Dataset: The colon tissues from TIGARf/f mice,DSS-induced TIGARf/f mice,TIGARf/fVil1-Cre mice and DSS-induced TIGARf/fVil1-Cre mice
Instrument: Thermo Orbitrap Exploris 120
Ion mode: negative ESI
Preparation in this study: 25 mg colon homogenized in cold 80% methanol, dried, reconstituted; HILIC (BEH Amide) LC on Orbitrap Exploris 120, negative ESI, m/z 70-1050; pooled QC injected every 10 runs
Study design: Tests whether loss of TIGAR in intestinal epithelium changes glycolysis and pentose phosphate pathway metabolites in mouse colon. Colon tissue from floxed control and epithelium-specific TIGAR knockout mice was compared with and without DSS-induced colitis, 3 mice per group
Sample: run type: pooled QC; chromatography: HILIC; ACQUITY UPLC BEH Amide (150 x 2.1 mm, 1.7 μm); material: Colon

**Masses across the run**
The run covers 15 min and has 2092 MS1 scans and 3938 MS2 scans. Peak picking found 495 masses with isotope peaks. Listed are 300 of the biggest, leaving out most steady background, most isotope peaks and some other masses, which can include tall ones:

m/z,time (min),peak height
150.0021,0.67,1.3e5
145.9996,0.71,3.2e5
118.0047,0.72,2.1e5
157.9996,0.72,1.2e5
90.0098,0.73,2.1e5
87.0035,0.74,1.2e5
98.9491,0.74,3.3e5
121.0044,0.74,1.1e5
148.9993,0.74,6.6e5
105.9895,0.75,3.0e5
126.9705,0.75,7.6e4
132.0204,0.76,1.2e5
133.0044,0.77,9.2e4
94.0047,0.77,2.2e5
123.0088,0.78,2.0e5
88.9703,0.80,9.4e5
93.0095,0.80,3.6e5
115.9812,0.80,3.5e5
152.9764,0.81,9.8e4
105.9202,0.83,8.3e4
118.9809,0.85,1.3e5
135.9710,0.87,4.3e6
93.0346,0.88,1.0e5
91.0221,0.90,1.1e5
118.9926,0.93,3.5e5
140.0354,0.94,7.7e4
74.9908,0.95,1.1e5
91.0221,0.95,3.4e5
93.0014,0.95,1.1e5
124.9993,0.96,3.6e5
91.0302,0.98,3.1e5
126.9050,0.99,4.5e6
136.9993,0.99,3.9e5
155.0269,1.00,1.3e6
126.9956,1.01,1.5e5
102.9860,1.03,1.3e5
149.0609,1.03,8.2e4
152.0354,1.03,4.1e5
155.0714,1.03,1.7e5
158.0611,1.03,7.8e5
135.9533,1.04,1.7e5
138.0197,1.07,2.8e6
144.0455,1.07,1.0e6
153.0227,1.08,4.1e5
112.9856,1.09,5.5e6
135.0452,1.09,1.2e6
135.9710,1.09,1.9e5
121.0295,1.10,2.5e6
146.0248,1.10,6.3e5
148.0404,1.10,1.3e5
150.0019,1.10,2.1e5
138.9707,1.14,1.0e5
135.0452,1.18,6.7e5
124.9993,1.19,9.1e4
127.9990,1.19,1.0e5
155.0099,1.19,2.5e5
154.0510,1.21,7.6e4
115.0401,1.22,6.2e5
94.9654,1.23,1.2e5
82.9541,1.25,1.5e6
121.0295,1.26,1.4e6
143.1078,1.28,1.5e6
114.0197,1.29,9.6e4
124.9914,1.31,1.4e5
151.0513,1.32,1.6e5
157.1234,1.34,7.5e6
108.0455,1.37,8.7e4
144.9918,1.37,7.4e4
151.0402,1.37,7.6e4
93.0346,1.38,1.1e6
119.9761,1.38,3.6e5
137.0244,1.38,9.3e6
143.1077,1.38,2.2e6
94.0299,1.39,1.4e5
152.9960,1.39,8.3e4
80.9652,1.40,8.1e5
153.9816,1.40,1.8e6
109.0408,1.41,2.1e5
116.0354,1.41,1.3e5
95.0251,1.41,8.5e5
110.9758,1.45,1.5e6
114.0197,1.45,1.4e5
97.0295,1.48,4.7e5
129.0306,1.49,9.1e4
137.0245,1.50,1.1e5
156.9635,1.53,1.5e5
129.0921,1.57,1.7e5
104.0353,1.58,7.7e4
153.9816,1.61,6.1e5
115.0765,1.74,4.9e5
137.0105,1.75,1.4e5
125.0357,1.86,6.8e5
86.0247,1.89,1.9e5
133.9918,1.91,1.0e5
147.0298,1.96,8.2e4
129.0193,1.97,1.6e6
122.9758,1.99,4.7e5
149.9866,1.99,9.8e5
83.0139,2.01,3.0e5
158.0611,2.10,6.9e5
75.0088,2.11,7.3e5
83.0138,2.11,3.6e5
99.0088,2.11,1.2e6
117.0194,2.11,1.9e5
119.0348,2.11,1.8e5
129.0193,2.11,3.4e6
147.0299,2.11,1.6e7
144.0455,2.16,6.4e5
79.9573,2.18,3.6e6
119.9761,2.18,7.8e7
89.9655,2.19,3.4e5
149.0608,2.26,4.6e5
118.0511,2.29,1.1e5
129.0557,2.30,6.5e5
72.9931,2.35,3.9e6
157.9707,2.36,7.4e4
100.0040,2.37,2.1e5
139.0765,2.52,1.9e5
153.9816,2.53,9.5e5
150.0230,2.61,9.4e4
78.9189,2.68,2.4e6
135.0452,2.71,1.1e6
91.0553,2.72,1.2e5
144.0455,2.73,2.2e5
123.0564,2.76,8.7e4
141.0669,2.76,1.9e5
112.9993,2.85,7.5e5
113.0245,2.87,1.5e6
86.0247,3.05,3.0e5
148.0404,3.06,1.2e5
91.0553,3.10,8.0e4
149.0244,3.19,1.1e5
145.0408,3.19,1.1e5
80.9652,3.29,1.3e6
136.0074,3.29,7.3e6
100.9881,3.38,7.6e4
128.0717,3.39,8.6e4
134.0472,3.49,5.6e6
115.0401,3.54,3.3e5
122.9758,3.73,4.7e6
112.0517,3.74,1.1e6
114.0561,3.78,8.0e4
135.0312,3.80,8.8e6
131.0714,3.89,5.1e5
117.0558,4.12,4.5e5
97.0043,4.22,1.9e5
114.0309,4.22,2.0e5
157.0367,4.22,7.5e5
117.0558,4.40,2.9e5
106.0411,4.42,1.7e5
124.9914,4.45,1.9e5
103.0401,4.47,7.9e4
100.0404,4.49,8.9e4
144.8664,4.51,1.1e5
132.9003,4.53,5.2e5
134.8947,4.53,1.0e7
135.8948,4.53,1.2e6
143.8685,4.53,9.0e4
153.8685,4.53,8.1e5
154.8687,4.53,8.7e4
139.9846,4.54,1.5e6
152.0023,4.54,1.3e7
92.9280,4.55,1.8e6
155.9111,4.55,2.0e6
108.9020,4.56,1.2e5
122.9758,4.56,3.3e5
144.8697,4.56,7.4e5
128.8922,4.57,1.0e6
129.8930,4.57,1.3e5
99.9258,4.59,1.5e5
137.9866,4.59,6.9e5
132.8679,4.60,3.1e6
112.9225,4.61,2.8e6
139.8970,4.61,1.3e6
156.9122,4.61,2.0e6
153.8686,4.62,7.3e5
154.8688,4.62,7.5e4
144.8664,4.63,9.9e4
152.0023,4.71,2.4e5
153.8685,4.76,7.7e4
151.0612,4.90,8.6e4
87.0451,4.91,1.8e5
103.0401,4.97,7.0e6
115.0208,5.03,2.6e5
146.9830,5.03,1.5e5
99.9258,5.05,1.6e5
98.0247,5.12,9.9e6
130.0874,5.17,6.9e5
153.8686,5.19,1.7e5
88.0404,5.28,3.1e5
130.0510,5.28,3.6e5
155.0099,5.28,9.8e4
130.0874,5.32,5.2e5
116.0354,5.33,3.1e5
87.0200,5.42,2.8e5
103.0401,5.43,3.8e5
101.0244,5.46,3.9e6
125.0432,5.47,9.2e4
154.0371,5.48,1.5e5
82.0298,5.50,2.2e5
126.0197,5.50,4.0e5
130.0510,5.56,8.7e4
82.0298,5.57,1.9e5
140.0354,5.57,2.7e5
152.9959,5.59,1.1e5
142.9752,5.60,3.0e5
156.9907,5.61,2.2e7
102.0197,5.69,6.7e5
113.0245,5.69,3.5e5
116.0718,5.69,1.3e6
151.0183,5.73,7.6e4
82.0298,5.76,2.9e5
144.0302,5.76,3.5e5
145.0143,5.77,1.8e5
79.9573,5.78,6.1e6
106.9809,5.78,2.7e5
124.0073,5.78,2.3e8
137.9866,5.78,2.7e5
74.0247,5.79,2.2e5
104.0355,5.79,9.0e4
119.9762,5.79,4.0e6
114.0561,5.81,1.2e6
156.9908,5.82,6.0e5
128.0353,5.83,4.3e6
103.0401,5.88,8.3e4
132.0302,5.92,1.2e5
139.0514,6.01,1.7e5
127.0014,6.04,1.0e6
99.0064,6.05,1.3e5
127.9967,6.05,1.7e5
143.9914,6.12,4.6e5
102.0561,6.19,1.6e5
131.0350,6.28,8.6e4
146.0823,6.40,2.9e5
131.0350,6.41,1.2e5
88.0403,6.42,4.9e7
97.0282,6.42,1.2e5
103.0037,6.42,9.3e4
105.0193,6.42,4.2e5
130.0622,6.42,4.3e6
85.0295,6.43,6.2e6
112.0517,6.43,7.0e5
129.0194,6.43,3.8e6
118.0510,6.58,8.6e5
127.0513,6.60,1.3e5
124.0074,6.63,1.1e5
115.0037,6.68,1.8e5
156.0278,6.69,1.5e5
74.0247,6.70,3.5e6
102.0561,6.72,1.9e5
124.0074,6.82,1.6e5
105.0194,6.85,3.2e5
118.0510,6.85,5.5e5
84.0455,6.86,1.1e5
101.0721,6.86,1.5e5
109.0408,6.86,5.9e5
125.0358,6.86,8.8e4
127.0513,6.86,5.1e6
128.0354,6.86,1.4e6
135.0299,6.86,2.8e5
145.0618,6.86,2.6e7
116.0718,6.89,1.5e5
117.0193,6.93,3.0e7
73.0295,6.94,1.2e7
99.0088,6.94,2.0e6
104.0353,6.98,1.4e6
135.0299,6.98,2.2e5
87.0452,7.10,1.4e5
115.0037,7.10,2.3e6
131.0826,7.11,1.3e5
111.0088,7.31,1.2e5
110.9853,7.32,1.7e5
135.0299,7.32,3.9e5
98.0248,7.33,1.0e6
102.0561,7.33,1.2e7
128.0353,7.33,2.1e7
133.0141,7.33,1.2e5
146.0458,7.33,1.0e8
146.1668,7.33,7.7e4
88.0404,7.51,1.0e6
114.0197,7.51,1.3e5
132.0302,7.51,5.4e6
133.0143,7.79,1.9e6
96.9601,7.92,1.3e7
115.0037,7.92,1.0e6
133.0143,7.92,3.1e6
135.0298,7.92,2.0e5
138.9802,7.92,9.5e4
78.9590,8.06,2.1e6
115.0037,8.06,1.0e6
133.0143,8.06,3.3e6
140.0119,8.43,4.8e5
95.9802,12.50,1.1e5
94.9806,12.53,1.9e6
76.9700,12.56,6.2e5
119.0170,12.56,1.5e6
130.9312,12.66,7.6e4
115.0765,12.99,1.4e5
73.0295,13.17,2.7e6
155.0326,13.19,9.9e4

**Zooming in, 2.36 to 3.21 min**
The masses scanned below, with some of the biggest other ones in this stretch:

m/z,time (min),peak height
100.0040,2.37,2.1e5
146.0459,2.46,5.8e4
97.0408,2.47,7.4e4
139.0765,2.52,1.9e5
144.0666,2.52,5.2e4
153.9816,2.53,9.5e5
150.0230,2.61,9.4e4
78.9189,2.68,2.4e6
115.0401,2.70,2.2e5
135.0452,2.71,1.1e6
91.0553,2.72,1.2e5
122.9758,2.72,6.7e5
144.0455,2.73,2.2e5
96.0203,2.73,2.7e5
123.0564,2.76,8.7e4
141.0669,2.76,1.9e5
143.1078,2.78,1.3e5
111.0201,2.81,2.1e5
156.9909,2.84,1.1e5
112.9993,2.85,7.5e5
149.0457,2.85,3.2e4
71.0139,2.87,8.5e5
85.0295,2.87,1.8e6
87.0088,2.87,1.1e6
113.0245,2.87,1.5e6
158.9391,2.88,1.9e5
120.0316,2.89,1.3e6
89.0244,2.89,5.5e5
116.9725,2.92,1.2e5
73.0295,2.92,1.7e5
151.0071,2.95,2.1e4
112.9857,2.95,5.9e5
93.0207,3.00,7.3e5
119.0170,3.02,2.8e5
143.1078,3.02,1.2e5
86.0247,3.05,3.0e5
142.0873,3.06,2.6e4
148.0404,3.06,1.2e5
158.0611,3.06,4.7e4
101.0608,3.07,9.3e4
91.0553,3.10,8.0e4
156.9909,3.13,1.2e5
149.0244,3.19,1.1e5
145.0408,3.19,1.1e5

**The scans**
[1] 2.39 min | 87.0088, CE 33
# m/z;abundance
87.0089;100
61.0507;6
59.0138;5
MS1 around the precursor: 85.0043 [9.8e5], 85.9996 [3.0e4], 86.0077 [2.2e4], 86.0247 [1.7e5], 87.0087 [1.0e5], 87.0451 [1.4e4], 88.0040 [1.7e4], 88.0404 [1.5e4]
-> Best ion formula, uncertain: C3H3O3-. This ion alone may not settle the call.

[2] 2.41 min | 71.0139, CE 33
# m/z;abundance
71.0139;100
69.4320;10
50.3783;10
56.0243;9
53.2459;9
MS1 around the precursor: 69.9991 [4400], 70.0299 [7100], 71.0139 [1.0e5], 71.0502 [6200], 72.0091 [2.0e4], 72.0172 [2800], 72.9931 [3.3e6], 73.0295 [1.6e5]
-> Ion formula C3H3O2-; adduct and structure open. This ion alone may not settle the call.

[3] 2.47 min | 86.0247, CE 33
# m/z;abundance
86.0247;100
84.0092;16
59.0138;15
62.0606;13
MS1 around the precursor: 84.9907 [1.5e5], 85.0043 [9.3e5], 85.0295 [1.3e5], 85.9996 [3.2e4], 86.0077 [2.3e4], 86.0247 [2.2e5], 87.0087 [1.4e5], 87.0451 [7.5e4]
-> Ion C3H4NO2-, likely [M-H]- of C3H5NO2; structure open.

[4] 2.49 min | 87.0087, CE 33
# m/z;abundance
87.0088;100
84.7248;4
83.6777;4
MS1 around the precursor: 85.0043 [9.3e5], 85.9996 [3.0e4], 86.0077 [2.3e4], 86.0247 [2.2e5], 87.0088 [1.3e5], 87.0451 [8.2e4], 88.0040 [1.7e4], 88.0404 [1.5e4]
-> Ion formula C3H3O3-; adduct and structure open. This scan alone may not settle the call.

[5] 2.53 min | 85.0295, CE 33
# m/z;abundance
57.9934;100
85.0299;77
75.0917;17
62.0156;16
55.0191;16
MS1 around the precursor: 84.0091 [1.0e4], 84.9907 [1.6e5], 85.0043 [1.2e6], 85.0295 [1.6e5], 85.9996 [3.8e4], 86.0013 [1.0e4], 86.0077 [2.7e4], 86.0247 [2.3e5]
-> Ion formula C4H5O2-; adduct and structure open. This scan alone may not settle the call. The spectrum may be mixed.

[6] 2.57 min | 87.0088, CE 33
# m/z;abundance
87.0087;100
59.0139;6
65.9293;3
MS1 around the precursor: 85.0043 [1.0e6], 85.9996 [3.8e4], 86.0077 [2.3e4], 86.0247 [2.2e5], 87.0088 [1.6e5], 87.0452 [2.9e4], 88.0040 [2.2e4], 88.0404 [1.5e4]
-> Ion C3H3O3-, likely [M-H]- of C3H4O3; structure open. This scan alone may not settle the call. Estimated probability 0.87.
Structure candidates for C3H4O3 [M-H]-, most likely first: 0.32 Pyruvic acid, CC(=O)C(=O)O; 0.68 something else
Fragment ions: 59.0139 C2H3O2-; 87.0087 C3H3O3- (precursor)

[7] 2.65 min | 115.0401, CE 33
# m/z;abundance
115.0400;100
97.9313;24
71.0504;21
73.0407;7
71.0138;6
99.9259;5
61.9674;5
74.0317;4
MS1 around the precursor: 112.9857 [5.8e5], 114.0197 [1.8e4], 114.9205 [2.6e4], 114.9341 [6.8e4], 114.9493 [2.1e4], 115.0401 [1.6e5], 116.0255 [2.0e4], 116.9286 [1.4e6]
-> Ion formula C5H7O3-; adduct and structure open. The spectrum may be mixed.

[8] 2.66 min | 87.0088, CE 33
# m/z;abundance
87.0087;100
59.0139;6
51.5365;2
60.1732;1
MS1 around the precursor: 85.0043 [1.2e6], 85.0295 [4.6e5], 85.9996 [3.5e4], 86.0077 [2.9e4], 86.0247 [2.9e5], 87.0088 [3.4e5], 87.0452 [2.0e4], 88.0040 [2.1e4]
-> Ion C3H3O3-, likely [M-H]- of C3H4O3; structure open. This scan alone may not settle the call. Estimated probability 0.87.
Structure candidates for C3H4O3 [M-H]-, most likely first: 0.32 Pyruvic acid, CC(=O)C(=O)O; 0.68 something else
Fragment ions: 59.0139 C2H3O2-; 87.0087 C3H3O3- (precursor)

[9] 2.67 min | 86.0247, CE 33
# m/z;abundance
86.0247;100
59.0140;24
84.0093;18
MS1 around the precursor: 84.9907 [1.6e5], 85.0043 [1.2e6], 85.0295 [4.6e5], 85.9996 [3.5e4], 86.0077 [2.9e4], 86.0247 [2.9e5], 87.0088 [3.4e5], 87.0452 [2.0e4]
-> Ion formula C3H4NO2-; adduct and structure open. Estimated probability 1.00.
Fragment ions: 59.0140 C2H3O2-; 86.0247 C3H4NO2- (precursor)

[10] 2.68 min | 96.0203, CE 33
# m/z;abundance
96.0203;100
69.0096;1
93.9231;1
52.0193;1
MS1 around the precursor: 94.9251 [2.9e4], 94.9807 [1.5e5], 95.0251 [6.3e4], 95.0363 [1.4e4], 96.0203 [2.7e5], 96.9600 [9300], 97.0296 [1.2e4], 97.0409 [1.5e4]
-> Ion C3H2N3O-, likely [M-H]- of C3H3N3O; structure open.

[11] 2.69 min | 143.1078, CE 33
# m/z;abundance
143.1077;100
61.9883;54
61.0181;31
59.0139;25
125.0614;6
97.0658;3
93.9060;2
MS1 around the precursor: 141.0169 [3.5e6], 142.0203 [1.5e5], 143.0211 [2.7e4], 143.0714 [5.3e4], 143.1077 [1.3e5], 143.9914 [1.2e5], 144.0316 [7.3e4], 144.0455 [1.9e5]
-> Ion formula C8H15O2-; adduct and structure open.

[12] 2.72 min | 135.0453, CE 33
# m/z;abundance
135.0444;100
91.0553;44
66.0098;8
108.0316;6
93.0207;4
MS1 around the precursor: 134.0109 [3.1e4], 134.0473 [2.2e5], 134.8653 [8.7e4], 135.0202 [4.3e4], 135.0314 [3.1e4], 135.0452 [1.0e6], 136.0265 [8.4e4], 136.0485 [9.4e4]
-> Ion C8H7O2-, likely [M-H]- of C8H8O2; structure open. Estimated probability 0.99.
Structure candidates for C8H8O2 [M-H]-, most likely first: 0.33 4-Methylbenzoic acid, Cc1ccc(C(=O)O)cc1; 0.13 Phenylacetic acid, O=C(O)Cc1ccccc1; 0.07 o-Toluic acid, Cc1ccccc1C(=O)O; 0.04 bicyclo[4.1.0]hepta-2,4-diene-7-carboxylic acid, O=C(O)C1C2C=CC=CC21; 0.43 something else
Fragment ions: 91.0553 C7H7-; 135.0444 C8H7O2- (precursor)

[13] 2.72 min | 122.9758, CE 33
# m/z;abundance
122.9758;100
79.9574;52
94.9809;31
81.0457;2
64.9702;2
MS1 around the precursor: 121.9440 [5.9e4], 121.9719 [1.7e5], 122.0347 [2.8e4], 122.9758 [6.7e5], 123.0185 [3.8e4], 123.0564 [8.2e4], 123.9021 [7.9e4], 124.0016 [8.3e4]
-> Ion C2H3O4S-, likely [M-H]- of C2H4O4S; structure open. Estimated probability 0.99. Likely class: Organic sulfonic acids and derivatives.
Structure candidates for C2H4O4S [M-H]-, most likely first: 0.48 Sulfoacetaldehyde, O=CCS(=O)(=O)O; 0.04 oxirane-2-sulfonic acid, O=S(=O)(O)C1CO1; 0.48 something else
Fragment ions: 94.9809 CH3O3S-; 122.9758 C2H3O4S- (precursor)

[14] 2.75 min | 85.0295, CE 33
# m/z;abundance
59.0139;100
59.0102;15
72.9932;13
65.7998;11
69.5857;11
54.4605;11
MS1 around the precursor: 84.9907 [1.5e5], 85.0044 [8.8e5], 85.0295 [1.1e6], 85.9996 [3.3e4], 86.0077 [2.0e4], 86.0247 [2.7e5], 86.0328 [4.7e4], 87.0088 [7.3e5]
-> Ion formula C4H5O2-; adduct and structure open. Estimated probability 0.94. The spectrum may be mixed.
Fragment ions: 59.0139 C2H3O2-

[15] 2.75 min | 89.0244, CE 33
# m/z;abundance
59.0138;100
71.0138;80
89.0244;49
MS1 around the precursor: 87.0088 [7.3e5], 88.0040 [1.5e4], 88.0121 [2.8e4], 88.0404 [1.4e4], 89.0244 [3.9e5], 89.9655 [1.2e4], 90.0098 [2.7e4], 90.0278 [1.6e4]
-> [M-H]- of C3H6O3; a weak lead is Glyceraldehyde, O=CC(O)CO or something close to it. Estimated probability 0.53.
Fragment ions: 59.0138 C2H3O2-; 71.0138 C3H3O2-; 89.0244 C3H5O3- (precursor)

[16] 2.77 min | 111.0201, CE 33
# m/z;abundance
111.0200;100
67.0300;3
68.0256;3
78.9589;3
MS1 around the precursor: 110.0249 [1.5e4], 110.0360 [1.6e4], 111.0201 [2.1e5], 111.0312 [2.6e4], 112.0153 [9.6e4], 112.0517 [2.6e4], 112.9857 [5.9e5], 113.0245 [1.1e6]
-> Ion C4H3N2O2-, likely [M-H]- of C4H4N2O2; structure open.

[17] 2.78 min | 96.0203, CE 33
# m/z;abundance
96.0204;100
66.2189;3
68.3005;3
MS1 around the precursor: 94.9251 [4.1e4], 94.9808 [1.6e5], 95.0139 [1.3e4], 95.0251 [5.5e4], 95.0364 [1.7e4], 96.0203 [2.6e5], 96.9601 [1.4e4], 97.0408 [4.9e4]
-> Ion formula C3H2N3O-; adduct and structure open. This scan alone may not settle the call.

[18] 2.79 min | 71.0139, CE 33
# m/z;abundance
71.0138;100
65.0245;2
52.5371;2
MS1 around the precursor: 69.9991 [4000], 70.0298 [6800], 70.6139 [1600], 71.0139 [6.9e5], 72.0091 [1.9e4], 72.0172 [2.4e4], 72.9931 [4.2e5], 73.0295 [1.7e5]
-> Ion formula C3H3O2-; adduct and structure open. This ion alone may not settle the call.

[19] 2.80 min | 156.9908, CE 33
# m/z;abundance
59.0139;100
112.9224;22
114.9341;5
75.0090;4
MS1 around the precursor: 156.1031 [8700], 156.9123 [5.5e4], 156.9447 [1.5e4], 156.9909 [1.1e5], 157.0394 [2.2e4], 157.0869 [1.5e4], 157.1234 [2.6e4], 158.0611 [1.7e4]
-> Precursor loses H3PO4 to 59.0139. Small ions: 59.0139 C2H3O2-. The spectrum may be mixed.

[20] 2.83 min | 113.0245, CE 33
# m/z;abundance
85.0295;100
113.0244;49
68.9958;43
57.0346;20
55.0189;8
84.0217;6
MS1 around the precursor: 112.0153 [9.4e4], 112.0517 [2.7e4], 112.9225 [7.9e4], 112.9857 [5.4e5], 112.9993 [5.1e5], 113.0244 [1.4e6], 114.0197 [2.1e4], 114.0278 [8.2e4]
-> Ion C5H5O3-, likely [M-H]- of C5H6O3; structure open. This scan alone may not settle the call. Estimated probability 0.83.
Structure candidates for C5H6O3 [M-H]-, most likely first: 0.31 CC1=C(O)C(=O)CO1; 0.05 2-oxopent-4-enoate, C=CCC(=O)C(=O)O; 0.03 3-hydroxy-4-methyl-2H-furan-5-one, CC1=C(O)COC1=O; 0.03 5-hydroxy-2-oxopent-3-enal, O=CC(=O)C=CCO; 0.03 1,5-dihydroxypenta-1,4-dien-3-one, O=C(C=CO)C=CO; 0.55 something else
Fragment ions: 55.0189 C3H3O-; 57.0346 C3H5O-; 85.0295 C4H5O2-; 113.0244 C5H5O3- (precursor)

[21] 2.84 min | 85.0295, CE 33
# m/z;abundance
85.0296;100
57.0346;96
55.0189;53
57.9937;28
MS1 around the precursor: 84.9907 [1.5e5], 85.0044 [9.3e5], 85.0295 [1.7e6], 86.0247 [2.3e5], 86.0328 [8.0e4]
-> Ion C4H5O2-, likely [M-H]- of C4H6O2; structure open. Estimated probability 0.99.
Structure candidates for C4H6O2 [M-H]-, most likely first: 0.45 Methacrylic acid, C=C(C)C(=O)O; 0.14 Crotonic acid, CC=CC(=O)O; 0.41 something else
Fragment ions: 55.0189 C3H3O-; 57.0346 C3H5O-; 85.0296 C4H5O2- (precursor)

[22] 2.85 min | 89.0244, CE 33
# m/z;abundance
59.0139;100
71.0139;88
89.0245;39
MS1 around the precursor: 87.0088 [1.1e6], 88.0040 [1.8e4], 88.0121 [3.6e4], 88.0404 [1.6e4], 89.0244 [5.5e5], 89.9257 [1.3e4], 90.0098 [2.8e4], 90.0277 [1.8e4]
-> [M-H]- of C3H6O3; a weak lead is Glyceraldehyde, O=CC(O)CO or something close to it. Estimated probability 0.53.
Fragment ions: 59.0139 C2H3O2-; 71.0139 C3H3O2-; 89.0245 C3H5O3- (precursor)

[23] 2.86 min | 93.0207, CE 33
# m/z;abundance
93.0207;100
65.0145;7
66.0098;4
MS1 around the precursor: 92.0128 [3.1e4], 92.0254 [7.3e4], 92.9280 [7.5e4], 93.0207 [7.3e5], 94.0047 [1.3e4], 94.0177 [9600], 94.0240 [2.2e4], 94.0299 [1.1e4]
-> Ion C3HN4-, likely [M-H]- of C3H2N4; structure open.

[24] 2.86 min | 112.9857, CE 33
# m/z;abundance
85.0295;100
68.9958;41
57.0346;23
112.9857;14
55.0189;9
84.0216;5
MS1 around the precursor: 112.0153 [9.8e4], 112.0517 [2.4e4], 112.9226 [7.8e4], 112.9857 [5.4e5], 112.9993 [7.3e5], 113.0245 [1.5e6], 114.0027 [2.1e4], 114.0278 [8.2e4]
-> Best ion formula, uncertain: C2F3O2-. The spectrum may be mixed.

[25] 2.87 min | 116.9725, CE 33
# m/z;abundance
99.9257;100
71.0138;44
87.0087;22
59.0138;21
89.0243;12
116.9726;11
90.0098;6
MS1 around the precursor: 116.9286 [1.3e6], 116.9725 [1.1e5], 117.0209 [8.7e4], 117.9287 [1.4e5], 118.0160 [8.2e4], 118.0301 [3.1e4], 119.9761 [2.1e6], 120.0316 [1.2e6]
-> No confident match or formula. The spectrum may be mixed.

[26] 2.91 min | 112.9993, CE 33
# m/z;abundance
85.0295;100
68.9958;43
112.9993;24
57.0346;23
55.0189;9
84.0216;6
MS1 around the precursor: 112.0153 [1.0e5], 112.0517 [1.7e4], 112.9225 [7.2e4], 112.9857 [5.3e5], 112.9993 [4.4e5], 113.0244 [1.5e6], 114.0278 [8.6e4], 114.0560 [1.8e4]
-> Best ion formula, uncertain: C3HN2O3-. Some main peaks are unassigned, so the spectrum may be mixed. The spectrum may be mixed.

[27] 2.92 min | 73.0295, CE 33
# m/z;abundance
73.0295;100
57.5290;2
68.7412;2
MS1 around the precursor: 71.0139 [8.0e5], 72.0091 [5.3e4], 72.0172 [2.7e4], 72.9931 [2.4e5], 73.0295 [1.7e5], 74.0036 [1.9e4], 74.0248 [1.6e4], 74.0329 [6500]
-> Ion formula C3H5O2-; adduct and structure open. Possibly formed in the source. The spectrum may be mixed.

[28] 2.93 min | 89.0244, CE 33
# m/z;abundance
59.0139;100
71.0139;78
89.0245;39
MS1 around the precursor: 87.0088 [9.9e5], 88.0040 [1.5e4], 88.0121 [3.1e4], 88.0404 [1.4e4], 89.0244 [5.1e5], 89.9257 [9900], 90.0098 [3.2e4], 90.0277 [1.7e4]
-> [M-H]- of C3H6O3; a weak lead is Glyceraldehyde, O=CC(O)CO or something close to it. Estimated probability 0.53.
Fragment ions: 59.0139 C2H3O2-; 71.0139 C3H3O2-; 89.0245 C3H5O3- (precursor)

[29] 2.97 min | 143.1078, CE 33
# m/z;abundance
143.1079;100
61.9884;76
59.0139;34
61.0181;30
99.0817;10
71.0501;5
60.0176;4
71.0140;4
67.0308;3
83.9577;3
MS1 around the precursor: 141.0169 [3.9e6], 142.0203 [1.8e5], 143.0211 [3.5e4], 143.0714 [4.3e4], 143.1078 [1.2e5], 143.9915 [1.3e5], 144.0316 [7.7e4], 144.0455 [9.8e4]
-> Ion formula C8H15O2-; adduct and structure open. The spectrum may be mixed.

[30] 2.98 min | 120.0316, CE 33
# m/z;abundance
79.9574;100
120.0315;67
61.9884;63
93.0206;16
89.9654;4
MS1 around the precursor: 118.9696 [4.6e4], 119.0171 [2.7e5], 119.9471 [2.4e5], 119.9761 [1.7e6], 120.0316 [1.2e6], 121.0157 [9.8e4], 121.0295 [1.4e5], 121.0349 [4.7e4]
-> Best ion formula, uncertain: C4H2N5-. The spectrum may be mixed.

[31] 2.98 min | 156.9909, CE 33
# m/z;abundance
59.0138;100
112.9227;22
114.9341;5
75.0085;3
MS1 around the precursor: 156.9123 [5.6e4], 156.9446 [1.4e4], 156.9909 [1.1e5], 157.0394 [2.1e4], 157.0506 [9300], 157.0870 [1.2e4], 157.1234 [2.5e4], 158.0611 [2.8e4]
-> Precursor loses H3PO4 to 59.0138. Small ions: 59.0138 C2H3O2-. The spectrum may be mixed.

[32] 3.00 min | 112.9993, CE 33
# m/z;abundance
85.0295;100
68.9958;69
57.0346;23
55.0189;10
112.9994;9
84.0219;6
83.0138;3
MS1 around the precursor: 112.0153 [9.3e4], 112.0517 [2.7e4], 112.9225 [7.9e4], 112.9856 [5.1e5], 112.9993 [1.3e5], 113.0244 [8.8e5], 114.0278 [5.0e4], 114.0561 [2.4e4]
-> Best ion formula, uncertain: C3HN2O3-. Some main peaks are unassigned, so the spectrum may be mixed. The spectrum may be mixed.

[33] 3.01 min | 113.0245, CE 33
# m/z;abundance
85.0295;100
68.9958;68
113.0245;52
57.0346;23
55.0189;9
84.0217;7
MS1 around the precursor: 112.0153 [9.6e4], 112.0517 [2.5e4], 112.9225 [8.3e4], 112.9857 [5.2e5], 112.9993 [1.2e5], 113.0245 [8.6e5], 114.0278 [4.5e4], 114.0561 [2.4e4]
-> Ion C5H5O3-, likely [M-H]- of C5H6O3; structure open. Estimated probability 0.85.
Structure candidates for C5H6O3 [M-H]-, most likely first: 0.25 CC1=C(O)C(=O)CO1; 0.05 2-oxopent-4-enoate, C=CCC(=O)C(=O)O; 0.04 3-hydroxy-4-methyl-2H-furan-5-one, CC1=C(O)COC1=O; 0.04 5-hydroxy-2-oxopent-3-enal, O=CC(=O)C=CCO; 0.04 1,5-dihydroxypenta-1,4-dien-3-one, O=C(C=CO)C=CO; 0.58 something else
Fragment ions: 55.0189 C3H3O-; 57.0346 C3H5O-; 85.0295 C4H5O2-; 113.0245 C5H5O3- (precursor)

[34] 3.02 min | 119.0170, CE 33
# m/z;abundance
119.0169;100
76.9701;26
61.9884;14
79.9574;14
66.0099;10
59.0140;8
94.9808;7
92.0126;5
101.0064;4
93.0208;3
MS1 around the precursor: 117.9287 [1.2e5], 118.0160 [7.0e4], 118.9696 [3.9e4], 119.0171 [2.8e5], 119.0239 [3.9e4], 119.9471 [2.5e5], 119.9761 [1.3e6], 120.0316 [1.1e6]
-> Precursor loses H2O to 101.0064, C3H6 to 76.9701. Small ions: 59.0140 C2H3O2-.

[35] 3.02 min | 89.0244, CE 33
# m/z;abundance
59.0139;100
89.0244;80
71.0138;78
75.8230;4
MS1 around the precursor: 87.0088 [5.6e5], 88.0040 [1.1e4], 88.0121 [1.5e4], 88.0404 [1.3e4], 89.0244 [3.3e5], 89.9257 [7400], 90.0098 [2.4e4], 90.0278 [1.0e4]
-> [M-H]- of C3H6O3; a weak lead is Glyceraldehyde, O=CC(O)CO or something close to it. Estimated probability 0.53.
Fragment ions: 59.0139 C2H3O2-; 71.0138 C3H3O2-; 89.0244 C3H5O3- (precursor)

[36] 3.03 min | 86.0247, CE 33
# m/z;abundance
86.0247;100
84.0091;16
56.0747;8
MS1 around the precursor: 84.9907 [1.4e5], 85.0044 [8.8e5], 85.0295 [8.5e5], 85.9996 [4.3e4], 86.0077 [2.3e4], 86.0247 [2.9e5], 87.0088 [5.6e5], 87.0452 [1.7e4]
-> Best ion formula, uncertain: C3H4NO2-. This ion alone may not settle the call.

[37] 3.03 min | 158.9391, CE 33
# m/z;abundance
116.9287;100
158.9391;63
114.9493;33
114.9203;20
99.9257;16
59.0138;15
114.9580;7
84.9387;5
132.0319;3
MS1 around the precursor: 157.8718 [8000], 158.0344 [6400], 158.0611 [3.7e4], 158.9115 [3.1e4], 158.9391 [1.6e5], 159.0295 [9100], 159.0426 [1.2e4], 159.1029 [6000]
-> Reads as inorganic or metal-containing ion. Estimated probability 0.80.

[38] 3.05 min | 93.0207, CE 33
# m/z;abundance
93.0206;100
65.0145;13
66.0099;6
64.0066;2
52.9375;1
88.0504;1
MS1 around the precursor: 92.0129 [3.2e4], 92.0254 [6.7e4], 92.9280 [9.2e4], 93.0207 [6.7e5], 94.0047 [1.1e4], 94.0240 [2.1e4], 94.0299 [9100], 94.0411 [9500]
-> Ion C3HN4-, likely [M-H]- of C3H2N4; structure open.

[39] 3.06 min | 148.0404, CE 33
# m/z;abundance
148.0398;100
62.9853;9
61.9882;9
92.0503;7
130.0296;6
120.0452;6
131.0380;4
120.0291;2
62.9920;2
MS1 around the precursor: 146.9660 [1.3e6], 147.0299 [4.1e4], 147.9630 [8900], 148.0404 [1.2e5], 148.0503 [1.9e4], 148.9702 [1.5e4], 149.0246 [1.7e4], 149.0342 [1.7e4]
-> Ion formula C8H6NO2-; adduct and structure open.

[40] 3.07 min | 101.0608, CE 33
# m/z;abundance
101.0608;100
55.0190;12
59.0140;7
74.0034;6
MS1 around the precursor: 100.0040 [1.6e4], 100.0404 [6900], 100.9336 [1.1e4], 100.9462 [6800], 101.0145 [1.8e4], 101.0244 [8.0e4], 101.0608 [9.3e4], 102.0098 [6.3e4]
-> Ion C5H9O2-, likely [M-H]- of C5H10O2; structure open. Estimated probability 0.81. The spectrum may be mixed.
Structure candidates for C5H10O2 [M-H]-, most likely first: 0.25 Propyl acetate, CCCOC(C)=O; 0.07 1-propoxyethenol, C=C(O)OCCC; 0.04 2-methylbut-2-ene-1,4-diol, CC(=CCO)CO; 0.64 something else
Fragment ions: 55.0190 C3H3O-; 59.0140 C2H3O2-; 101.0608 C5H9O2- (precursor)

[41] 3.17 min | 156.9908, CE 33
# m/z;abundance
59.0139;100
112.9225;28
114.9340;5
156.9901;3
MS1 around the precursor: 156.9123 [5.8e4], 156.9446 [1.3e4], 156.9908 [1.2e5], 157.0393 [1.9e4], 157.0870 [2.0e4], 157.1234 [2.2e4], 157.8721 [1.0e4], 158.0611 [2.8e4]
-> Precursor loses H3PO4 to 59.0139. Small ions: 59.0139 C2H3O2-. The spectrum may be mixed.

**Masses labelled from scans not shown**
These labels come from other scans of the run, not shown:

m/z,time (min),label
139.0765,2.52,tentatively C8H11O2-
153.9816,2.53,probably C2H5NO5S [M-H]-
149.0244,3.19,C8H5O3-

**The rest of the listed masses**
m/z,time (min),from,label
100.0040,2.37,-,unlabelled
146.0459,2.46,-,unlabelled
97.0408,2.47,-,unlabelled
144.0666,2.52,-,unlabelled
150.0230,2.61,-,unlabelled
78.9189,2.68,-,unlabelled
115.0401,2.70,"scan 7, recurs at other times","probably C5H7O3- (the spectrum may be mixed) (perhaps background, or a peak's tail)"
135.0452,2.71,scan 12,probably C8H8O2 [M-H]-
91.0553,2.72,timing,probably an in-source fragment of the molecule that gives 135.0452 (C8H8O2)
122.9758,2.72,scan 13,probably C2H4O4S [M-H]-
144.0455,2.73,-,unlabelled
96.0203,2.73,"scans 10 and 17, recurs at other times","probably C3H3N3O [M-H]- (perhaps background, or a peak's tail)"
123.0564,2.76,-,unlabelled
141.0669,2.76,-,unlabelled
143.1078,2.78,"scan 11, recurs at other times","probably C8H15O2- (perhaps background, or a peak's tail)"
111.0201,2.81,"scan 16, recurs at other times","probably C4H4N2O2 [M-H]- (perhaps background, or a peak's tail)"
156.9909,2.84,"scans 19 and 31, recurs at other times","unlabelled (perhaps background, or a peak's tail)"
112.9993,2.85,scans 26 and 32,tentatively C3HN2O3- (the spectrum may be mixed)
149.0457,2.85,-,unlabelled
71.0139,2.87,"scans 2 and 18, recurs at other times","probably C3H3O2- (perhaps background, or a peak's tail)"
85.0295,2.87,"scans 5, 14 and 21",probably C4H6O2 [M-H]-
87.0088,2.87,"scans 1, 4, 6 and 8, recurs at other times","probably C3H4O3 [M-H]- (perhaps background, or a peak's tail)"
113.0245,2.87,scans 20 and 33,probably C5H6O3 [M-H]-
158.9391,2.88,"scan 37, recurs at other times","probably an inorganic or metal-containing ion (perhaps background, or a peak's tail)"
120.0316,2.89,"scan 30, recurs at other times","tentatively C4H2N5- (the spectrum may be mixed) (perhaps background, or a peak's tail)"
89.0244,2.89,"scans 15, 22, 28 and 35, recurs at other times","tentatively Glyceraldehyde or an isomer, C3H6O3 [M-H]- (perhaps background, or a peak's tail)"
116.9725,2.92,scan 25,unlabelled
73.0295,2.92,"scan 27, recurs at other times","probably C3H5O2- (the spectrum may be mixed) (perhaps background, or a peak's tail)"
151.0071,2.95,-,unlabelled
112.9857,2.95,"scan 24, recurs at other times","tentatively C2F3O2- (the spectrum may be mixed) (perhaps background, or a peak's tail)"
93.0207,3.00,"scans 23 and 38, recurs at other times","probably C3H2N4 [M-H]- (perhaps background, or a peak's tail)"
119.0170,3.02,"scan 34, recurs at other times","unlabelled (perhaps background, or a peak's tail)"
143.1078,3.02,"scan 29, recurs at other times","probably C8H15O2- (the spectrum may be mixed) (perhaps background, or a peak's tail)"
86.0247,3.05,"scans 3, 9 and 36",probably C3H5NO2 [M-H]-
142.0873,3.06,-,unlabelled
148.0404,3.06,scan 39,probably C8H6NO2-
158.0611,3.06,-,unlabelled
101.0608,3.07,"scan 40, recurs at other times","probably C5H10O2 [M-H]- (the spectrum may be mixed) (perhaps background, or a peak's tail)"
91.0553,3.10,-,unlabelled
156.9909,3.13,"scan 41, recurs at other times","unlabelled (perhaps background, or a peak's tail)"
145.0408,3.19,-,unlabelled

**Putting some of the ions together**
- At 2.71 min, 2 masses probably come from one molecule, C8H8O2: 135.0452 [M-H]- and 91.0553 fragment.